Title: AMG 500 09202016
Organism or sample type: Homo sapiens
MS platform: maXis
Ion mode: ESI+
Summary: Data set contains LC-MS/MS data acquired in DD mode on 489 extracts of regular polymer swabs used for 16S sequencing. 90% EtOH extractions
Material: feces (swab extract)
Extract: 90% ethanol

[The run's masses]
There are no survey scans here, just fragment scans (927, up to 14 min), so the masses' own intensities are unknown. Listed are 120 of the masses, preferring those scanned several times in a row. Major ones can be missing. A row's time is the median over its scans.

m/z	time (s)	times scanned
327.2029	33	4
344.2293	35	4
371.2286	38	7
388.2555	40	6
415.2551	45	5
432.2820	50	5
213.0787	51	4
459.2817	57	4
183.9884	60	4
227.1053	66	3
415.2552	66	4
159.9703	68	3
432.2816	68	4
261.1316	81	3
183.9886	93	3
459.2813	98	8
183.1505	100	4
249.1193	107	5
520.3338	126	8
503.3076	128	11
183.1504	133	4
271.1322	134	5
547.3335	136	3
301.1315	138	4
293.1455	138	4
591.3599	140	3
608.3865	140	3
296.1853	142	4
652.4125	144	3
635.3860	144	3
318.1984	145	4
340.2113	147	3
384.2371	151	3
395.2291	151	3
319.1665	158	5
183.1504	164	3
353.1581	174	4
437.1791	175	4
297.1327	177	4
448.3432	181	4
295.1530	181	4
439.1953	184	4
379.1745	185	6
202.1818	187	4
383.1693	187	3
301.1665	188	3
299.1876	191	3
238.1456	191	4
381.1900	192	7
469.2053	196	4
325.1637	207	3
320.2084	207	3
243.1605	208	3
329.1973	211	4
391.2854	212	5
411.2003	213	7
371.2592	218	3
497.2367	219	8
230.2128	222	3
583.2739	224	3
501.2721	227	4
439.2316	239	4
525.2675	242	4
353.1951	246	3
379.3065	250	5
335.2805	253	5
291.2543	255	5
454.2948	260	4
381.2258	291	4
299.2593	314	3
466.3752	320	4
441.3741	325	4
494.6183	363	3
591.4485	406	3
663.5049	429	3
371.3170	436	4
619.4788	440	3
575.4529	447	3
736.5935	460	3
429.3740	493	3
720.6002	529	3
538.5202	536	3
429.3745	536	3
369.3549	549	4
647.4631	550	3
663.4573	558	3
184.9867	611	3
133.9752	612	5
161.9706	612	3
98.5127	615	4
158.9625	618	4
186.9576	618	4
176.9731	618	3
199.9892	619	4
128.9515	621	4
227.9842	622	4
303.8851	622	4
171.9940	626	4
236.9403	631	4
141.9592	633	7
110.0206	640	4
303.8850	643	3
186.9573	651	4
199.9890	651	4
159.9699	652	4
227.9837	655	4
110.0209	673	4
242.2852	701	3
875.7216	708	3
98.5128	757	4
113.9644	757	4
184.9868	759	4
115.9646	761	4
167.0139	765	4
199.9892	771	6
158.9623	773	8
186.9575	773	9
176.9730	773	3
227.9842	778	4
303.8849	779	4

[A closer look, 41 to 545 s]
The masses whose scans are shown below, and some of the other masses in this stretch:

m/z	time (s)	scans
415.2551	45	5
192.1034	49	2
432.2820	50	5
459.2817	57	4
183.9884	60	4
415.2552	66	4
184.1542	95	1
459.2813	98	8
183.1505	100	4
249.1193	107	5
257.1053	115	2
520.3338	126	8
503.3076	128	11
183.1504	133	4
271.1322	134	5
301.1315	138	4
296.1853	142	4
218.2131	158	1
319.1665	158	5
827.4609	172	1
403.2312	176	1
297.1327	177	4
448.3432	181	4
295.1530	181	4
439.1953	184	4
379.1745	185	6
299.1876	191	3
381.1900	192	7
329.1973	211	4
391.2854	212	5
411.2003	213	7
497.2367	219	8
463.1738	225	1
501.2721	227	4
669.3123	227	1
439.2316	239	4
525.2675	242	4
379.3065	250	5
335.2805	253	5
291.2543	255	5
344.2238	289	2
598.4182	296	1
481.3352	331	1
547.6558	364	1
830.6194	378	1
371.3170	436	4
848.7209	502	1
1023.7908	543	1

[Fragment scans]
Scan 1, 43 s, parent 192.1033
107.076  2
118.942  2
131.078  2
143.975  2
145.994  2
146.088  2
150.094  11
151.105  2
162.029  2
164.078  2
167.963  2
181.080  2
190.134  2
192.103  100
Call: Composition C11H14NO2+; not identified further. This scan alone may not settle the call.

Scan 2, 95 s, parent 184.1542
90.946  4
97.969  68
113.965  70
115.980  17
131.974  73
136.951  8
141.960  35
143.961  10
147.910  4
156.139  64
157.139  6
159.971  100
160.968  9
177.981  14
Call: Reads as inorganic or metal-containing ion.

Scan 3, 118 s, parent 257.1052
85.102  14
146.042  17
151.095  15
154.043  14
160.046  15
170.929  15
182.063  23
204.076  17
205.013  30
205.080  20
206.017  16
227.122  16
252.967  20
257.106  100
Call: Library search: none. No formula scored well. By mass alone: 85.102 C6H13+.

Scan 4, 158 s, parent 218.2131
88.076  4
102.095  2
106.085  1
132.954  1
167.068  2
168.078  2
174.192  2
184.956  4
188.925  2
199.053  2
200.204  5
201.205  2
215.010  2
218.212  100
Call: Best ion formula, uncertain: C12H28NO2+. This scan alone may not settle the call.

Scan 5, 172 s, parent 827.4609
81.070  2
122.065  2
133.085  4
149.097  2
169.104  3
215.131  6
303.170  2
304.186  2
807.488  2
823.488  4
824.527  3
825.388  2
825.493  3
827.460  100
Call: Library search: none. No formula scored well. By mass alone: 149.097 C10H13O+, 81.070 C6H9+.

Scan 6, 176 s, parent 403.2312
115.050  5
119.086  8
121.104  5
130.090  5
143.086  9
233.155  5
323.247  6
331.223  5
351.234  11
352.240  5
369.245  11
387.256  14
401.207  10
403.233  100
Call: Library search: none. No formula scored well. Losses from the precursor: H2S to 369.245. By mass alone: 143.086 C11H11+, 119.086 C9H11+, 115.050 C4H7N2O2+.

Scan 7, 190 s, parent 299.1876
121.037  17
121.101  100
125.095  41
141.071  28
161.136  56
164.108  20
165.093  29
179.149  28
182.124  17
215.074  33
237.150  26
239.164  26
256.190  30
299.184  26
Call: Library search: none. No formula scored well. By mass alone: 165.093 C10H13O2+, 164.108 C10H14NO+, 121.101 C9H13+.

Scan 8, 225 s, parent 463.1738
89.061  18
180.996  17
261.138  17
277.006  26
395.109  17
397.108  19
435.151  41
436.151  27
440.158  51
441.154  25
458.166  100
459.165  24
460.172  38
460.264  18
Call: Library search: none. No formula scored well. By mass alone: 89.061 C4H9O2+. Commonly read as 89.061 (polyethylene glycol unit), though other structures fit.

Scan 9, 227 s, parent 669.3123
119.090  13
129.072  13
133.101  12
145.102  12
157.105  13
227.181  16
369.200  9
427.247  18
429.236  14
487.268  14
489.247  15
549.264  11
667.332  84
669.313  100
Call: Best ion formula, uncertain: C31H50NaO14+. This scan alone may not settle the call.

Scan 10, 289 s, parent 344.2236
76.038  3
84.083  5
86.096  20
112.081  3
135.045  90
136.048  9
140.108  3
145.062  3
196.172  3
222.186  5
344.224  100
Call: Tentatively Piperolein B, O=C(CCCCCCC=Cc1ccc2c(c1)OCO2)N1CCCCC1 (C21H29NO3, [M+H]+). Class: Benzodioxoles.
Possible structures for C21H29NO3 [M+H]+ (probability): Piperolein B, O=C(CCCCCCC=Cc1ccc2c(c1)OCO2)N1CCCCC1, p=0.55 | none of these, p=0.45
Fragment ions: m/z 86.096 C5H12N+ | m/z 135.045 C8H7O2+ | m/z 222.186 C14H24NO+ loss of C7H6O2 | m/z 344.224 precursor

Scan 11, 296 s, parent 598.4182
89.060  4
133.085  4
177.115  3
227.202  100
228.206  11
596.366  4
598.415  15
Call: [M+NH4]+ of C29H56O11; a weak lead is CCCCCCCCCCCC(=O)OCCOCCOCCOCCOCCOCCOCCOCCC(=O)O or something close to it.
Possible structures for C29H56O11 [M+NH4]+ (probability): CCCCCCCCCCCC(=O)OCCOCCOCCOCCOCCOCCOCCOCCC(=O)O, p=0.40 | CCCCCCCCCCCC(=O)OCCOCCOCCOCCOCCOCCOCCOCC(=O)OC, p=0.11 | none of these, p=0.49
Fragment ions: m/z 89.060 C4H9O2+ | m/z 227.202 C14H27O2+ | m/z 598.415 precursor

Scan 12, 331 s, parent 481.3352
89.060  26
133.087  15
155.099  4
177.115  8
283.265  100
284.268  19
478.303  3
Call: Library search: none. No formula scored well. By mass alone: 133.087 C6H13O3+, 89.060 C4H9O2+. Commonly read as 133.087 (polyethylene glycol unit), 89.060 (polyethylene glycol unit), though other structures fit.

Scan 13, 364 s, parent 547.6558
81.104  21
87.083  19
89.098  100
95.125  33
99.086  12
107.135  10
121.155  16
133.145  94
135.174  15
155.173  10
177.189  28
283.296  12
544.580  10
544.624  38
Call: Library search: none. No formula scored well. By mass alone: 133.145 C5H17N4+.

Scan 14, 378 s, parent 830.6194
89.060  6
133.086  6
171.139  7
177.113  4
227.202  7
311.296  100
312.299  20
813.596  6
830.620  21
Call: Likely CCCCCCCCCCCCCCCCCC(=O)OCCOCCOCCOCCOCCOCCOCCOCCOCCOCCOCCOCCO or a close isomer (C42H84O14, [M+NH4]+). Class: Fatty Acyls.
Fragment ions: m/z 89.060 C4H9O2+ | m/z 133.086 C6H13O3+ | m/z 171.139 C10H19O2+ | m/z 177.113 C8H17O4+ | m/z 227.202 C14H27O2+ | m/z 311.296 C20H39O2+ | m/z 813.596 C42H85O14+ loss of NH3 | m/z 830.620 precursor

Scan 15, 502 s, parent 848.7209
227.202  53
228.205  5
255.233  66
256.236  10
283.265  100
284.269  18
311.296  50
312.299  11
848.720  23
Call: [M+NH4]+ of C48H94O10; a weak lead is CCCCCCCCCCCCCCCCCC(=O)OCCOCCOCCOCCOCCOCCOCCOC(=O)CCCCCCCCCCCCCCC or something close to it. Class: Glycerolipids. This scan alone may not settle the call.
Fragment ions: m/z 227.202 C14H27O2+ | m/z 255.233 C16H31O2+ | m/z 283.265 C18H35O2+ | m/z 311.296 C20H39O2+ | m/z 848.720 precursor

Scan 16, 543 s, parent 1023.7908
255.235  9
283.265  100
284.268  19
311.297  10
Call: Best ion formula, uncertain: C56H111O15+.
Possible structures for C56H110O15 [M+H]+ (probability): CCCCCCCCCCCCCCCC(=O)OCCOCCOCCOCCOCCOCCOCCOCCOCCOCCOCCOCCOC(=O)CCCCCCCCCCCCCCC, p=0.48 | none of these, p=0.52
Fragment ions: m/z 255.235 C16H31O2+ | m/z 283.265 C18H35O2+ | m/z 311.297 C20H39O2+

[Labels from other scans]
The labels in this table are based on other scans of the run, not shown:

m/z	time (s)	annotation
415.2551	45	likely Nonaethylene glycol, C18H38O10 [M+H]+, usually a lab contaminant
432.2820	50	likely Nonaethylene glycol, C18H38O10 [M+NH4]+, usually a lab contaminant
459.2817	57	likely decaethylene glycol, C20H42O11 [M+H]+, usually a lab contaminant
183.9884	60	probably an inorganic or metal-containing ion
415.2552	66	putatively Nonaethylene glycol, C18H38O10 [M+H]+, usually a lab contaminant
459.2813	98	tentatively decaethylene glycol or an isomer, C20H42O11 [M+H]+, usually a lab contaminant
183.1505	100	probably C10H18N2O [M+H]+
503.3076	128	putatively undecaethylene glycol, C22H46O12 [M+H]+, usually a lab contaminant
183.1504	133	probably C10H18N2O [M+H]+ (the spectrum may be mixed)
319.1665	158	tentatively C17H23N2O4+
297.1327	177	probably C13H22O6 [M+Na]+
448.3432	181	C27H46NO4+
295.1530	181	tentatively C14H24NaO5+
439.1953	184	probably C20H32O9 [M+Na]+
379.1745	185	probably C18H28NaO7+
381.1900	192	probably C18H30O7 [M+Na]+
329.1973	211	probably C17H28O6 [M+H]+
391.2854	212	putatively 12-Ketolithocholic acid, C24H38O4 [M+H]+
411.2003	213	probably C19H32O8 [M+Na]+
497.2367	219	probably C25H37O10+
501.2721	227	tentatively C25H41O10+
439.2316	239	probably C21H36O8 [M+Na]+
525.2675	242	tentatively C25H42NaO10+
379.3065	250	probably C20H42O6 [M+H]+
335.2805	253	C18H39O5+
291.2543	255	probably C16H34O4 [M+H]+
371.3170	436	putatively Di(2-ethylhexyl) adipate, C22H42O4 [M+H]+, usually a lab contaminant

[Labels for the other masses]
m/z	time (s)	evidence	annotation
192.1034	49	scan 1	probably C11H14NO2+
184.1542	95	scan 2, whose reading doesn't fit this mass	unknown
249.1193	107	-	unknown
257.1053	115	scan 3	unknown
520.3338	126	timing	probably [M+NH4]+ of the molecule that gives 503.3076 (putatively undecaethylene glycol), usually a lab contaminant
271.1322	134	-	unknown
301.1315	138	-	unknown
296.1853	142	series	likely an ethoxylated polymer, one of a series 44.026 Da apart in neutral mass
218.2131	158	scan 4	tentatively C12H28NO2+
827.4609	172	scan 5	unknown
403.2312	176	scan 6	unknown
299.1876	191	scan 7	unknown
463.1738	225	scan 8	unknown
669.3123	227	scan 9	tentatively C31H50NaO14+
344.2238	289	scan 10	tentatively Piperolein B, C21H29NO3 [M+H]+
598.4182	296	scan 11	tentatively CCCCCCCCCCCC(=O)OCCOCCOCCOCCOCCOCCOCCOCCC(=O)O or an isomer, C29H56O11 [M+NH4]+, usually a lab contaminant
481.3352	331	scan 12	unknown
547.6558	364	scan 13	unknown
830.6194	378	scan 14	likely CCCCCCCCCCCCCCCCCC(=O)OCCOCCOCCOCCOCCOCCOCCOCCOCCOCCOCCOCCO or an isomer, C42H84O14 [M+NH4]+, usually a lab contaminant
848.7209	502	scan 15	tentatively CCCCCCCCCCCCCCCCCC(=O)OCCOCCOCCOCCOCCOCCOCCOC(=O)CCCCCCCCCCCCCCC or an isomer, C48H94O10 [M+NH4]+, usually a lab contaminant
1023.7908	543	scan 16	tentatively C56H111O15+

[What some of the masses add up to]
- At 128 s, 2 masses probably come from one molecule, putatively undecaethylene glycol (C22H46O12), usually a lab contaminant: 503.3076 [M+H]+ and 520.3338 [M+NH4]+.